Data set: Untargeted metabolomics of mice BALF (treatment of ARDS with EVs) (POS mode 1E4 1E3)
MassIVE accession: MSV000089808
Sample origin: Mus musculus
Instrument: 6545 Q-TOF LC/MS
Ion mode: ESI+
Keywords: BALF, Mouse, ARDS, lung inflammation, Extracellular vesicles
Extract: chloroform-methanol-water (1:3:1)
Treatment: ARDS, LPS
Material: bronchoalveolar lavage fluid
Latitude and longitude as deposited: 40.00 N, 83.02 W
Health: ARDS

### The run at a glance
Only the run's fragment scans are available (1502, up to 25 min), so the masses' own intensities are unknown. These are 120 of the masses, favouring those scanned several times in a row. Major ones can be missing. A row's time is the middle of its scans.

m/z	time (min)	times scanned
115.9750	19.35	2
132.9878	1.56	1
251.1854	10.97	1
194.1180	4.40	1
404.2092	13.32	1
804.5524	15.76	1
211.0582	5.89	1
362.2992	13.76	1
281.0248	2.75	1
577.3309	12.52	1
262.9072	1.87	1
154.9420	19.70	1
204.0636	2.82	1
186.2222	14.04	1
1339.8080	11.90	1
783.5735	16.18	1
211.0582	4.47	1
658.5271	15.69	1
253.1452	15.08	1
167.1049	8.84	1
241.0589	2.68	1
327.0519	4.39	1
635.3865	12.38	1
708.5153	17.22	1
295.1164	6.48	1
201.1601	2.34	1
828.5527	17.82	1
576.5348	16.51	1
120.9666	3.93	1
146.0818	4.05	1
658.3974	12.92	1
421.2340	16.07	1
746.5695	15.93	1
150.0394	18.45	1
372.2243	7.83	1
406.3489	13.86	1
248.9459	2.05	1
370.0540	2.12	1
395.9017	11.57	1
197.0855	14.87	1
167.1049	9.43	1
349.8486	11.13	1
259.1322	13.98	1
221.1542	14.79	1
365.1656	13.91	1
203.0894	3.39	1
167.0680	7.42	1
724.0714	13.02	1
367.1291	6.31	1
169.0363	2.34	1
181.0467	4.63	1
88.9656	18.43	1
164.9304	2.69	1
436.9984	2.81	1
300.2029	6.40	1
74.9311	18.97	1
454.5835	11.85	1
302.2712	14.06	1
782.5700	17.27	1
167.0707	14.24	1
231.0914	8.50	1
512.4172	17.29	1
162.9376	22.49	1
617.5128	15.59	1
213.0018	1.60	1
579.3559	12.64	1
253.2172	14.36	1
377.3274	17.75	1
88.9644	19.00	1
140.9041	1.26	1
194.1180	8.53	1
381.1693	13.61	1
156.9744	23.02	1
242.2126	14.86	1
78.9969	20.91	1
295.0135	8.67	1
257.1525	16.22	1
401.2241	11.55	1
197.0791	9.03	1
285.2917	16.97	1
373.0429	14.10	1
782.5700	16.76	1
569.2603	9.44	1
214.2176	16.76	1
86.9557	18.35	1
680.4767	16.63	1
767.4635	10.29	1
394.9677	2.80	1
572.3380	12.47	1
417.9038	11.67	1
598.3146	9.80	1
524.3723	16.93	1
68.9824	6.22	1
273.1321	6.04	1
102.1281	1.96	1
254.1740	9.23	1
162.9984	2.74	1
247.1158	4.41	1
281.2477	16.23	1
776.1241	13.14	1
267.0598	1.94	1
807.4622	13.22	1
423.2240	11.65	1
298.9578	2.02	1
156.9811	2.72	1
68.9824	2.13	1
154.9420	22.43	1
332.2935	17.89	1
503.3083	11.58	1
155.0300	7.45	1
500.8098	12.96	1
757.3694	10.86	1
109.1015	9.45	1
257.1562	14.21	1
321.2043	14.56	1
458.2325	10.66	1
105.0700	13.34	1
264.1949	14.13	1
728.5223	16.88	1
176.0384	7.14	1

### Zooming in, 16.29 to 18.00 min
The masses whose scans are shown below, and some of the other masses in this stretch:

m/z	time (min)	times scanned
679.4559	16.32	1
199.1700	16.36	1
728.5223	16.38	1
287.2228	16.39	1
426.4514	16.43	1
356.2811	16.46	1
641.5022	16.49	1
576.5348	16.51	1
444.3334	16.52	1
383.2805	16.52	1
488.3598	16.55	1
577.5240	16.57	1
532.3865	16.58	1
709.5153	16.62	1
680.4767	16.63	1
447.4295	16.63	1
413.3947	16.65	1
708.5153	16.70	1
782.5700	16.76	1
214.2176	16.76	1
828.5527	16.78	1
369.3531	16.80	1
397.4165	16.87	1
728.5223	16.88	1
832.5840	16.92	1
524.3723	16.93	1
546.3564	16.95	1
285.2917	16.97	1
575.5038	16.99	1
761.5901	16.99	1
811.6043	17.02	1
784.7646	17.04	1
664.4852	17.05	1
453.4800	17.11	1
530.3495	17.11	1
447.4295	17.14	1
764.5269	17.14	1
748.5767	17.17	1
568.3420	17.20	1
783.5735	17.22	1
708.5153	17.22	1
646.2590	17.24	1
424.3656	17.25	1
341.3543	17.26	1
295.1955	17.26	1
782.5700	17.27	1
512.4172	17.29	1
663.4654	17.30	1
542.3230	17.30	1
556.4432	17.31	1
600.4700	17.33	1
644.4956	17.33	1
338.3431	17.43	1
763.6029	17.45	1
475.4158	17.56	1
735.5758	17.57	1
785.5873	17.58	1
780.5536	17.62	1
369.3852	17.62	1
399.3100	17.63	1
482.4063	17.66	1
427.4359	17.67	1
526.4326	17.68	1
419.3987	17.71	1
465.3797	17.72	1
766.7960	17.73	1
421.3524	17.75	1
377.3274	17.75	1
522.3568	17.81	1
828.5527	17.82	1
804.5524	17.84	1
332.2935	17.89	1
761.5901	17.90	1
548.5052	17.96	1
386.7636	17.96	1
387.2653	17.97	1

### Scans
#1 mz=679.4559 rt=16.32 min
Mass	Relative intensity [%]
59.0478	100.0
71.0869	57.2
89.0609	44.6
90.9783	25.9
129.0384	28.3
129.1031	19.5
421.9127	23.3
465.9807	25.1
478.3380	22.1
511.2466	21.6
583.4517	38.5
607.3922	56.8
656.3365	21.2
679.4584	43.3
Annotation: No formula scored well. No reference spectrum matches.

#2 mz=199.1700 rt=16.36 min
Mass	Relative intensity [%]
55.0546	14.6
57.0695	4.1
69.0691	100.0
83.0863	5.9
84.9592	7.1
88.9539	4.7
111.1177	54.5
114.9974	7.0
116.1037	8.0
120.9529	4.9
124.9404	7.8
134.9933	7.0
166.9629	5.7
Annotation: The ion is C12H23O2+.
Possible structures for C12H24O3 [M+H-H2O]+ (probability):
- CC(C)C(=O)OCC(C)(C)C(O)C(C)C, p=0.16
- none of these, p=0.84
Peak formulas, by exact mass:
- 111.1177 = C8H15+ (loss of C4H8O2)
- 83.0863 = C6H11+
- 69.0691 = C5H9+
- 57.0695 = C4H9+
- 55.0546 = C4H7+

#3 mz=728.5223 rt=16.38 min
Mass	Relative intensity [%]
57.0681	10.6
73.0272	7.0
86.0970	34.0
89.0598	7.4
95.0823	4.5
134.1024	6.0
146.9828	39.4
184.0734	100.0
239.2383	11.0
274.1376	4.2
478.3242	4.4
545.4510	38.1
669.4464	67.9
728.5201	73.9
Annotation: Tentative composition C38H76NNaO8P+. Likely class: Glycerophospholipids.
Peak formulas, by exact mass:
- 728.5201 = precursor
- 669.4464 = C35H67NaO8P+ (loss of C3H9N)
- 478.3242 = C22H50NNaO6P+
- 239.2383 = C16H31O+
- 146.9828 = C2H5NaO4P+
- 86.0970 = C5H12N+
- 73.0272 = C3H5O2+

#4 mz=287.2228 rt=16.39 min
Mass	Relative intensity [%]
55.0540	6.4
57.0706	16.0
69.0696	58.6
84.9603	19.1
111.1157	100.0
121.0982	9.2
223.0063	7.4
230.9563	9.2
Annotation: [M+H]+ of C16H30O4, probably 2,2,4-Trimethyl-1,3-pentadienol diisobutyrate, CC(C)C(=O)OCC(C)(C)C(OC(=O)C(C)C)C(C)C. Likely class: Carboxylic acids and derivatives.
Possible structures for C16H30O4 [M+H]+ (probability):
- 2,2,4-Trimethyl-1,3-pentadienol diisobutyrate, CC(C)C(=O)OCC(C)(C)C(OC(=O)C(C)C)C(C)C, p=0.89
- none of these, p=0.11
Peak formulas, by exact mass:
- 111.1157 = C8H15+
- 69.0696 = C5H9+
- 57.0706 = C4H9+
- 55.0540 = C4H7+

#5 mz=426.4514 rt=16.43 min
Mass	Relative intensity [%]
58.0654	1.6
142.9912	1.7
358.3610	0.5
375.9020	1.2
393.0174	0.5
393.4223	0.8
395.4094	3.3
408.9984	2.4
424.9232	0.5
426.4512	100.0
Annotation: Neutral losses: CH5N to 395.4094. No formula scored well. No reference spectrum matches.

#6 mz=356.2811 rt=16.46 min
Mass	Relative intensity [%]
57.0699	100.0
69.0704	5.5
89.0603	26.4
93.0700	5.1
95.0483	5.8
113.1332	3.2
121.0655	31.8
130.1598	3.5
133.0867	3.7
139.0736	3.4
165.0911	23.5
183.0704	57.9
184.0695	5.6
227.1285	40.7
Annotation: Tentatively CC(C)(C)CC(C)(C)c1ccc(OCCOCCOCCO)cc1 (C20H34O4, [M+NH4]+).
Possible structures for C20H34O4 [M+NH4]+ (probability):
- CC(C)(C)CC(C)(C)c1ccc(OCCOCCOCCO)cc1, p=0.70
- none of these, p=0.30
Peak formulas, by exact mass:
- 227.1285 = C12H19O4+
- 165.0911 = C10H13O2+
- 121.0655 = C8H9O+
- 95.0483 = C6H7O+
- 93.0700 = C7H9+
- 69.0704 = C5H9+
- 57.0699 = C4H9+

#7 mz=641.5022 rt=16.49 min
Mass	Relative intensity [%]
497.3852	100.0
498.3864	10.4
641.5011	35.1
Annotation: Tentative composition C37H69O8+.
Possible structures for C37H68O8 [M+H]+ (probability):
- 11,12,13-tri(octanoyloxy)tridecanoic acid, CCCCCCCC(=O)OCC(OC(=O)CCCCCCC)C(CCCCCCCCCC(=O)O)OC(=O)CCCCCCC, p=0.11
- CCCCC(CC)C(=O)OCC(COC(=O)C(CC)CCCC)(COC(=O)C(CC)CCCC)COC(=O)C(CC)CCCC, p=0.07
- CCCCC(C)(C)C(=O)OCC(COC(=O)C(C)(C)CCCC)(COC(=O)C(C)(C)CCCC)COC(=O)C(C)(C)CCCC, p=0.04
- none of these, p=0.78
Peak formulas, by exact mass:
- 641.5011 = precursor
- 497.3852 = C29H53O6+

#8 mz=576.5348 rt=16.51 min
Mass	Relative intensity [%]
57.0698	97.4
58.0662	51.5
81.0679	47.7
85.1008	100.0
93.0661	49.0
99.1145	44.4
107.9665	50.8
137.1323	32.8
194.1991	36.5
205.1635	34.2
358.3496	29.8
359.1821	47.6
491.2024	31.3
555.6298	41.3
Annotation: Tentative formulas, best first: C37H70NO3+, score 0.22. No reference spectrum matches.

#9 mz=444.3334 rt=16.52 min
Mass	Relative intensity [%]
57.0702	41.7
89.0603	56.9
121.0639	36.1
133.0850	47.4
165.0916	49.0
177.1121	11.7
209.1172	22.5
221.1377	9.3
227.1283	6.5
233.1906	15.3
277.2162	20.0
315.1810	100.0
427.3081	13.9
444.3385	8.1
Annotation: [M+NH4]+ of C24H42O6, probably CC(C)(C)CC(C)(C)c1ccc(OCCOCCOCCOCCOCCO)cc1. Likely class: Benzene and substituted derivatives.
Possible structures for C24H42O6 [M+NH4]+ (probability):
- CC(C)(C)CC(C)(C)c1ccc(OCCOCCOCCOCCOCCO)cc1, p=0.76
- none of these, p=0.24
Peak formulas, by exact mass:
- 427.3081 = C24H43O6+ (loss of NH3)
- 315.1810 = C16H27O6+ (piece *c1ccc(OCCOCCOCCOCCOCCO)cc1)
- 233.1906 = C16H25O+ (piece *CCOc1ccc(C(C)(C)CC(C)(C)C)cc1)
- 227.1283 = C12H19O4+
- 209.1172 = C12H17O3+
- 165.0916 = C10H13O2+
- 121.0639 = C8H9O+
- 57.0702 = C4H9+ (piece *C(C)(C)C)

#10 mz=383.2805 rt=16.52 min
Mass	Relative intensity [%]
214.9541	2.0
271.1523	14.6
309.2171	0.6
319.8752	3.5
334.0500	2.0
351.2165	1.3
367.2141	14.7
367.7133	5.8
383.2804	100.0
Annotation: The ion is C22H39O5+. A better scan would help confirm this.

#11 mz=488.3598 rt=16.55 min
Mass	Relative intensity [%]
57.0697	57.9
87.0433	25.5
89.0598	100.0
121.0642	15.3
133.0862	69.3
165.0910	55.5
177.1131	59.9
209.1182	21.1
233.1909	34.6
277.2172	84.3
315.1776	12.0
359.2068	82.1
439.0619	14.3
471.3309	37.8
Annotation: [M+NH4]+ of C26H46O7, probably CC(C)(C)CC(C)(C)c1ccc(OCCOCCOCCOCCOCCOCCO)cc1. Likely class: Benzene and substituted derivatives.
Possible structures for C26H46O7 [M+NH4]+ (probability):
- CC(C)(C)CC(C)(C)c1ccc(OCCOCCOCCOCCOCCOCCO)cc1, p=0.77
- none of these, p=0.23
Peak formulas, by exact mass:
- 471.3309 = C26H47O7+ (loss of NH3)
- 359.2068 = C18H31O7+ (piece *c1ccc(OCCOCCOCCOCCOCCOCCO)cc1)
- 233.1909 = C16H25O+ (piece *CCOc1ccc(C(C)(C)CC(C)(C)C)cc1)
- 209.1182 = C12H17O3+
- 165.0910 = C10H13O2+
- 121.0642 = C8H9O+
- 87.0433 = C4H7O2+
- 57.0697 = C4H9+ (piece *C(C)(C)C)

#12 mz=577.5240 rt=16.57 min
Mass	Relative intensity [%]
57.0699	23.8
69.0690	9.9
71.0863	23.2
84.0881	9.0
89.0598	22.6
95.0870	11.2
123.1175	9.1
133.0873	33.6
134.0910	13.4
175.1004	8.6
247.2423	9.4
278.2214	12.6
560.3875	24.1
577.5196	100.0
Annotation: Tentative composition C37H69O4+.

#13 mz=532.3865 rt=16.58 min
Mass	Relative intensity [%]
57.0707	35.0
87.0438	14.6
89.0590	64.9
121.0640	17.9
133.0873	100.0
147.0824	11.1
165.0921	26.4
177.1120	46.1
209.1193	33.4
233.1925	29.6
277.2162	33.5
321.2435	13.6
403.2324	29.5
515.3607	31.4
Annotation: The ion is C28H54NO8+. Likely class: Benzene and substituted derivatives.
Peak formulas, by exact mass:
- 515.3607 = C28H51O8+ (loss of NH3)
- 403.2324 = C20H35O8+
- 277.2162 = C18H29O2+
- 165.0921 = C10H13O2+
- 121.0640 = C8H9O+
- 87.0438 = C4H7O2+
- 57.0707 = C4H9+

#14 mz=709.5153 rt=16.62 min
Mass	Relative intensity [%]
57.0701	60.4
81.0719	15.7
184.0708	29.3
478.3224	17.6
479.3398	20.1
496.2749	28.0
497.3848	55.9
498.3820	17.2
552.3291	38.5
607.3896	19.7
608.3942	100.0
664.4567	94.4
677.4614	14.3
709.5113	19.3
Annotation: Neutral losses: C2H7N to 664.4567. No formula scored well. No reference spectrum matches.

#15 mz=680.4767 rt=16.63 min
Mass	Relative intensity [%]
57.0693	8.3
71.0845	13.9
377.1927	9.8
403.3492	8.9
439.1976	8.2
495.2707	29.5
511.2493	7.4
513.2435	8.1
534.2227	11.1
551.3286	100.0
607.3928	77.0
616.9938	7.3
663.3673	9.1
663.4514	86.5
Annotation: Tentatively Tris(2,4-di-tert-butylphenyl)phosphate, CC(C)(C)c1ccc(OP(=O)(Oc2ccc(C(C)(C)C)cc2C(C)(C)C)Oc2ccc(C(C)(C)C)cc2C(C)(C)C)c(C(C)(C)C)c1 (C42H63O4P, [M+NH4]+). Likely class: Organic phosphoric acids and derivatives.
Possible structures for C42H63O4P [M+NH4]+ (probability):
- Tris(2,4-di-tert-butylphenyl)phosphate, CC(C)(C)c1ccc(OP(=O)(Oc2ccc(C(C)(C)C)cc2C(C)(C)C)Oc2ccc(C(C)(C)C)cc2C(C)(C)C)c(C(C)(C)C)c1, p=0.69
- tris(3,5-ditert-butylphenyl) phosphate, CC(C)(C)c1cc(OP(=O)(Oc2cc(C(C)(C)C)cc(C(C)(C)C)c2)Oc2cc(C(C)(C)C)cc(C(C)(C)C)c2)cc(C(C)(C)C)c1, p=0.04
- none of these, p=0.27
Peak formulas, by exact mass:
- 663.4514 = C42H64O4P+ (loss of NH3)
- 607.3928 = C38H56O4P+ (loss of C4H11N)
- 551.3286 = C34H48O4P+
- 71.0845 = C5H11+
- 57.0693 = C4H9+

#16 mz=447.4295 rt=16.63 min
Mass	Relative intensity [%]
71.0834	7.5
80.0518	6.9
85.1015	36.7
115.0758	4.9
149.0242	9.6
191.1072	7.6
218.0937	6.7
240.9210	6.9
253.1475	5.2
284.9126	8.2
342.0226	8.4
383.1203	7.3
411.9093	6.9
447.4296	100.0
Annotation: Tentative composition C27H56N2NaO+. This ion alone may not settle the call.

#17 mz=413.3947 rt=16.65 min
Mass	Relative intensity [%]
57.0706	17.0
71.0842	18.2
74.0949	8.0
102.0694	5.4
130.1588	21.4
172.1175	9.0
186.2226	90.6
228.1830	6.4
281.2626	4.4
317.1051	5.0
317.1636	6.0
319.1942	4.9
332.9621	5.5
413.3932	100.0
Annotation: No formula scored well. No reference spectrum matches.

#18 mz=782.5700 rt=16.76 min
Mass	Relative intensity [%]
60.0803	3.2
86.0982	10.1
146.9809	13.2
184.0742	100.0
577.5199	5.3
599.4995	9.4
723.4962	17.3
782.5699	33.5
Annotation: The ion is C42H82NNaO8P+. Likely class: Glycerophospholipids.
Peak formulas, by exact mass:
- 782.5699 = precursor
- 723.4962 = C39H73NaO8P+ (loss of C3H9N)
- 146.9809 = C2H5NaO4P+

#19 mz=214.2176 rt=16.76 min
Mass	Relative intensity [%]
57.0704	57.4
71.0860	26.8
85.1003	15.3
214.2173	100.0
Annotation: The ion is C13H28NO+.
Peak formulas, by exact mass:
- 214.2173 = precursor
- 85.1003 = C6H13+
- 71.0860 = C5H11+
- 57.0704 = C4H9+

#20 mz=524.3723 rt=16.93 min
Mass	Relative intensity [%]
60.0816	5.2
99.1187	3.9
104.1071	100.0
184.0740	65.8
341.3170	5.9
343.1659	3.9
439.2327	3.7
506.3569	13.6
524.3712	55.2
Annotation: Lipid: LPC 18:0 (C26H54NO7P, [M+H]+).
Peak formulas, by exact mass:
- 524.3712 = precursor
- 506.3569 = C26H53NO6P+ (loss of H2O)
- 184.0740 = C5H15NO4P+
- 104.1071 = C5H14NO+
- 60.0816 = C3H10N+

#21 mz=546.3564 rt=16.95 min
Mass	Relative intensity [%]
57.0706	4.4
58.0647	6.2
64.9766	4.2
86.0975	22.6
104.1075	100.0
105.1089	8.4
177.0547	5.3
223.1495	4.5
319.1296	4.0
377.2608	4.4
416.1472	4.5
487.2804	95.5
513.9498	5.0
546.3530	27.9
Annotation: Comes out with scan 20, and the two masses fit one molecule, C26H54NO7P, as [M+H]+ there and [M+Na]+ here. A weak lead: LPC 18:0, C26H54NO7P, [M+Na]+.
Peak formulas, by exact mass:
- 546.3530 = precursor
- 487.2804 = C23H45NaO7P+ (loss of C3H9N)
- 223.1495 = C17H19+
- 177.0547 = C10H9O3+
- 104.1075 = C5H14NO+
- 86.0975 = C5H12N+
- 58.0647 = C3H8N+
- 57.0706 = C4H9+

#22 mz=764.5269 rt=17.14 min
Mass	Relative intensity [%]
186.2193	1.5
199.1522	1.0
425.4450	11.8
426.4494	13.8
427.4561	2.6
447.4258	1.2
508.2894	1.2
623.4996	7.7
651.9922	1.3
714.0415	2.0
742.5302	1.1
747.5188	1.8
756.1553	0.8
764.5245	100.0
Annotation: PE 38:6, C43H74NO8P, [M+H]+; phosphatidylethanolamine by its class-specific fragments. Only the total of carbons and double bonds is known.

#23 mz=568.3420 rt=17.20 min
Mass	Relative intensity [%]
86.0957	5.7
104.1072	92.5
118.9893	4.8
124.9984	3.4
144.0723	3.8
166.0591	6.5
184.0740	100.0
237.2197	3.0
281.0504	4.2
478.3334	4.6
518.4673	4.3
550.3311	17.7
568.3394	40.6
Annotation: lysophosphatidylcholine; LPC 22:6; C30H50NO7P; [M+H]+.
Peak formulas, by exact mass:
- 568.3394 = precursor
- 550.3311 = C30H49NO6P+ (loss of H2O)
- 184.0740 = C5H15NO4P+
- 118.9893 = C3H4O3P+
- 104.1072 = C5H14NO+
- 86.0957 = C5H12N+

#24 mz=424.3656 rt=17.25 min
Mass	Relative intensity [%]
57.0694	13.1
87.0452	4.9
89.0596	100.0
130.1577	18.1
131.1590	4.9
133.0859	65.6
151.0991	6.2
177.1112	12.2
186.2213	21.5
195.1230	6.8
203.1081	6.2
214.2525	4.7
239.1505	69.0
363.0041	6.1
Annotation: The ion is C22H50NO6+. Likely class: Organooxygen compounds.
Peak formulas, by exact mass:
- 239.1505 = C10H23O6+
- 214.2525 = C14H32N+
- 195.1230 = C8H19O5+
- 186.2213 = C12H28N+
- 87.0452 = C4H7O2+
- 57.0694 = C4H9+

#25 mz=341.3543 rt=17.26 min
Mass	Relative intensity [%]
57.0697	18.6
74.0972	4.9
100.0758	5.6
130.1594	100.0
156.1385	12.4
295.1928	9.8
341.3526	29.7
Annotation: Likely formula C21H44N2O ([M+H]+, ion C21H45N2O+). Likely class: Organic carbonic acids and derivatives.
Possible structures for C21H44N2O [M+H]+ (probability):
- 1,1-dibutyl-3-dodecylurea, CCCCCCCCCCCCNC(=O)N(CCCC)CCCC, p=0.48
- none of these, p=0.52
Peak formulas, by exact mass:
- 341.3526 = precursor
- 156.1385 = C9H18NO+
- 130.1594 = C8H20N+
- 100.0758 = C5H10NO+
- 74.0972 = C4H12N+
- 57.0697 = C4H9+

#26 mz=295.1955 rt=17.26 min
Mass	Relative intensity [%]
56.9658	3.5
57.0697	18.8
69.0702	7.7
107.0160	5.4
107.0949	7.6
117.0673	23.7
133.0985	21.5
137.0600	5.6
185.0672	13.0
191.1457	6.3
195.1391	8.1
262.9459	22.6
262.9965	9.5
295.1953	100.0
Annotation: No formula scored well. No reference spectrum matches.

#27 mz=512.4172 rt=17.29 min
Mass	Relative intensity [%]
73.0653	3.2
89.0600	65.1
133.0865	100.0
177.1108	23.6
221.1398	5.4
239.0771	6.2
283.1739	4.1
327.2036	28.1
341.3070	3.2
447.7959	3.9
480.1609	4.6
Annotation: Likely formula C26H54O8 ([M+NH4]+, ion C26H58NO8+). Likely class: Organooxygen compounds.
Peak formulas, by exact mass:
- 327.2036 = C14H31O8+
- 283.1739 = C12H27O7+
- 221.1398 = C10H21O5+
- 177.1108 = C8H17O4+
- 133.0865 = C6H13O3+
- 89.0600 = C4H9O2+

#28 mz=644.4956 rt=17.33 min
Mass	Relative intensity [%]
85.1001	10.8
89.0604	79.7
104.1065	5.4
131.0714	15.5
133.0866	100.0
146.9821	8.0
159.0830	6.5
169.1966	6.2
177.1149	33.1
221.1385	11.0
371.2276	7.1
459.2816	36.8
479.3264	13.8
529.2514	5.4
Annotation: The ion is C32H70NO11+. Likely class: Organooxygen compounds.
Peak formulas, by exact mass:
- 459.2816 = C20H43O11+
- 371.2276 = C16H35O9+
- 221.1385 = C10H21O5+
- 169.1966 = C12H25+
- 133.0866 = C6H13O3+
- 131.0714 = C6H11O3+
- 89.0604 = C4H9O2+
- 85.1001 = C6H13+

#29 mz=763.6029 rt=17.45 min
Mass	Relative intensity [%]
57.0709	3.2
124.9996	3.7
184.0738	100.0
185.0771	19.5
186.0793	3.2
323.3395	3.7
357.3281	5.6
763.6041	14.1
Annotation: Tentative composition C41H84N2O8P+.
Peak formulas, by exact mass:
- 763.6041 = precursor
- 184.0738 = C5H15NO4P+

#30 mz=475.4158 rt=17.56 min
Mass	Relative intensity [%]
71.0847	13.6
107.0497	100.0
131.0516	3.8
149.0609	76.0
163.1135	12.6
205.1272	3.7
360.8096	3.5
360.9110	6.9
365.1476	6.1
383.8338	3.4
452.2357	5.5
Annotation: Tentative formulas, best first: C31H55O3+, score 0.73. If right, neutral C31H54O3, [M+H]+. If C31H55O3+: assigned ions: 149.0609 C9H9O2+, 107.0497 C7H7O+, 71.0847 C5H11+. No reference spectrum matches.

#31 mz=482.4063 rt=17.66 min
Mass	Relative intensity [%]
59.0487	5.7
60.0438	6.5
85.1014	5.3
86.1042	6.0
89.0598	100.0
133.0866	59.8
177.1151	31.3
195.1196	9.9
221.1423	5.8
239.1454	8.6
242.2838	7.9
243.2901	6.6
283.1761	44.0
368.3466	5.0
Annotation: The ion is C25H56NO7+. Likely class: Organooxygen compounds.
Peak formulas, by exact mass:
- 283.1761 = C12H27O7+
- 242.2838 = C16H36N+
- 85.1014 = C6H13+
- 59.0487 = C3H7O+

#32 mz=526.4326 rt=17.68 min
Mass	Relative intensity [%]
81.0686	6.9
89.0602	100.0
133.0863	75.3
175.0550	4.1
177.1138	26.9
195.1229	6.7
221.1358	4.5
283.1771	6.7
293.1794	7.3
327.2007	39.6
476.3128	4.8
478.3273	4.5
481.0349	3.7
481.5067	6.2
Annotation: Likely formula C27H56O8 ([M+NH4]+, ion C27H60NO8+). Likely class: Organooxygen compounds.
Possible structures for C27H56O8 [M+NH4]+ (probability):
- CCCCCCCCCCCCCOCCOCCOCCOCCOCCOCCOCCO, p=0.19
- CCCCCCCCCCCC(C)OCCOCCOCCOCCOCCOCCOCCO (in silico), p=0.10
- none of these, p=0.71
Peak formulas, by exact mass:
- 327.2007 = C14H31O8+
- 283.1771 = C12H27O7+
- 195.1229 = C8H19O5+
- 81.0686 = C6H9+

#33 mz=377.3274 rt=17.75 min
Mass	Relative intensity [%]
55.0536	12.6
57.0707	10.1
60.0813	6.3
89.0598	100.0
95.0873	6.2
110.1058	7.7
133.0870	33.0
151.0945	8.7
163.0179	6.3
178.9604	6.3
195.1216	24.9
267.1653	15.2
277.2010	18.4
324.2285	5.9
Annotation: Likely formula C21H44O5 ([M+H]+, ion C21H45O5+). Likely class: Organooxygen compounds.
Possible structures for C21H44O5 [M+H]+ (probability):
- 2-[2-[2-(2-tridecoxyethoxy)ethoxy]ethoxy]ethanol, CCCCCCCCCCCCCOCCOCCOCCOCCO, p=0.46
- none of these, p=0.54
Peak formulas, by exact mass:
- 277.2010 = C14H29O5+
- 195.1216 = C8H19O5+
- 57.0707 = C4H9+
- 55.0536 = C4H7+

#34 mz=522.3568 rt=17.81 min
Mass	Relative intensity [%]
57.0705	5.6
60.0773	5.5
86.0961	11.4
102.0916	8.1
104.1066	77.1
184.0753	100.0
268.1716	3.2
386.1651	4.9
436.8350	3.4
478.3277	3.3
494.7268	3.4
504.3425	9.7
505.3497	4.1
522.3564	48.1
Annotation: Level 3: LPC 18:1 | C26H52NO7P | [M+H]+.
Peak formulas, by exact mass:
- 522.3564 = precursor
- 504.3425 = C26H51NO6P+ (loss of H2O)
- 184.0753 = C12H10NO+
- 104.1066 = C5H14NO+
- 102.0916 = C5H12NO+
- 86.0961 = C5H12N+
- 57.0705 = C4H9+

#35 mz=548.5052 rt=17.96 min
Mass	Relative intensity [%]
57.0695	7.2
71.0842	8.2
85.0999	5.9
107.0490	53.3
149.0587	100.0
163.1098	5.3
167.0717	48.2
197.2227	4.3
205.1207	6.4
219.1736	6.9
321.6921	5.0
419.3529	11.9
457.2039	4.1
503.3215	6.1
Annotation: [M+NH4]+ of C35H62O3: Irganox 1076, CCCCCCCCCCCCCCCCCCOC(=O)CCc1cc(C(C)(C)C)c(O)c(C(C)(C)C)c1, or an isomer much like it. Likely class: Fatty Acyls.
Possible structures for C35H62O3 [M+NH4]+ (probability):
- Irganox 1076, CCCCCCCCCCCCCCCCCCOC(=O)CCc1cc(C(C)(C)C)c(O)c(C(C)(C)C)c1, p=0.40
- none of these, p=0.60
Peak formulas, by exact mass:
- 419.3529 = C27H47O3+
- 219.1736 = C15H23O+
- 205.1207 = C13H17O2+
- 167.0717 = C9H11O3+
- 149.0587 = C9H9O2+
- 107.0490 = C7H7O+
- 85.0999 = C6H13+
- 71.0842 = C5H11+
- 57.0695 = C4H9+

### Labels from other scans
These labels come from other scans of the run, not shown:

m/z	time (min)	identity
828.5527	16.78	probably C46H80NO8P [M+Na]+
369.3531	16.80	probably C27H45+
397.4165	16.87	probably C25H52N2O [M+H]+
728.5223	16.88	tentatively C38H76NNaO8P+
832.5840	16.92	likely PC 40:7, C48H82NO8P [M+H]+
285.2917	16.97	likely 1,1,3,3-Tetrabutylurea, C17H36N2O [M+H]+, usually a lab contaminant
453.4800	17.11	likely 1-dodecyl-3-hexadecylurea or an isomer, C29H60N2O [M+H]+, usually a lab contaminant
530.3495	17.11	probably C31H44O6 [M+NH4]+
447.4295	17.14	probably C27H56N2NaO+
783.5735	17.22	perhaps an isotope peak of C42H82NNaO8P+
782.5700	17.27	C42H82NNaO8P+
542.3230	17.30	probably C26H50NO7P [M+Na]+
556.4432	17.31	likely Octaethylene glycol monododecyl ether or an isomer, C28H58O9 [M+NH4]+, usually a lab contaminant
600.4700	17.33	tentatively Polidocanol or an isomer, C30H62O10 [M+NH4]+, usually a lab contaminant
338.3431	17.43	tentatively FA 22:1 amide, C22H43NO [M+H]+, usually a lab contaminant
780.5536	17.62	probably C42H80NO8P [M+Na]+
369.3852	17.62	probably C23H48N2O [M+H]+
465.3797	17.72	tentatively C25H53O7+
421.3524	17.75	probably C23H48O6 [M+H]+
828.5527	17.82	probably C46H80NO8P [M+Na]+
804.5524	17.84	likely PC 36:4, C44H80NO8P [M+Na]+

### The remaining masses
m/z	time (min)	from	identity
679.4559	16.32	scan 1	unlabelled
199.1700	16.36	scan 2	C12H23O2+
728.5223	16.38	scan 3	tentatively C38H76NNaO8P+
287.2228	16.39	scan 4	likely 2,2,4-Trimethyl-1,3-pentadienol diisobutyrate, C16H30O4 [M+H]+, usually a lab contaminant
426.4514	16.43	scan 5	unlabelled
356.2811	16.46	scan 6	tentatively CC(C)(C)CC(C)(C)c1ccc(OCCOCCOCCO)cc1, C20H34O4 [M+NH4]+, usually a lab contaminant
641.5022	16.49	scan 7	tentatively C37H69O8+
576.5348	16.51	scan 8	unlabelled
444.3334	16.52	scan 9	likely CC(C)(C)CC(C)(C)c1ccc(OCCOCCOCCOCCOCCO)cc1, C24H42O6 [M+NH4]+, usually a lab contaminant
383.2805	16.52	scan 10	probably C22H39O5+
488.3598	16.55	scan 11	likely CC(C)(C)CC(C)(C)c1ccc(OCCOCCOCCOCCOCCOCCO)cc1, C26H46O7 [M+NH4]+, usually a lab contaminant
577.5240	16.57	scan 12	tentatively C37H69O4+
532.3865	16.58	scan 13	C28H54NO8+
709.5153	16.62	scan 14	unlabelled
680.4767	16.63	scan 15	tentatively Tris(2,4-di-tert-butylphenyl)phosphate, C42H63O4P [M+NH4]+, usually a lab contaminant
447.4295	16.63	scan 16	tentatively C27H56N2NaO+
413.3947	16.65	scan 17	unlabelled
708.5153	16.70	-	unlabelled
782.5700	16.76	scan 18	C42H82NNaO8P+
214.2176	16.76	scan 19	C13H28NO+
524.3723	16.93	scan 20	LPC 18:0, C26H54NO7P [M+H]+
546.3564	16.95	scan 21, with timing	probably [M+Na]+ of the molecule that gives 524.3723 (LPC 18:0)
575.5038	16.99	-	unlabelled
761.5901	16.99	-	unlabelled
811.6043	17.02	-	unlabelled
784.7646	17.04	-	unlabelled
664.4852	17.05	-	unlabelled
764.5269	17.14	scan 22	PE 38:6, C43H74NO8P [M+H]+
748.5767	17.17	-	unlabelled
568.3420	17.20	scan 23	LPC 22:6, C30H50NO7P [M+H]+
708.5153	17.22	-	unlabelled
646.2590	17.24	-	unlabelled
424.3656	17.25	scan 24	C22H50NO6+
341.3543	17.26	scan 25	probably C21H44N2O [M+H]+
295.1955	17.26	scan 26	unlabelled
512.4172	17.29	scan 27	probably C26H54O8 [M+NH4]+
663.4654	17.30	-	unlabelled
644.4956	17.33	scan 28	C32H70NO11+
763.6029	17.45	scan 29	tentatively C41H84N2O8P+
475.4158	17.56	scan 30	unlabelled
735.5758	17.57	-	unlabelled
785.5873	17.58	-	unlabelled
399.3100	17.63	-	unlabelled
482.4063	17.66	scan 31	C25H56NO7+
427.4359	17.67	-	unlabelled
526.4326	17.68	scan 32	probably C27H56O8 [M+NH4]+
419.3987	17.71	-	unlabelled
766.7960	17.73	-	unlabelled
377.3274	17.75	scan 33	probably C21H44O5 [M+H]+
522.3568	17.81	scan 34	LPC 18:1, C26H52NO7P [M+H]+
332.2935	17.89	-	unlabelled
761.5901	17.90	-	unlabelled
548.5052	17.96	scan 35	Irganox 1076 or an isomer, C35H62O3 [M+NH4]+, usually a lab contaminant
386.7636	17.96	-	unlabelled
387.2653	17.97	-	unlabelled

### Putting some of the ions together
- At 16.93 min, 2 masses probably come from one molecule, LPC 18:0 (C26H54NO7P): 524.3723 [M+H]+ and 546.3564 [M+Na]+.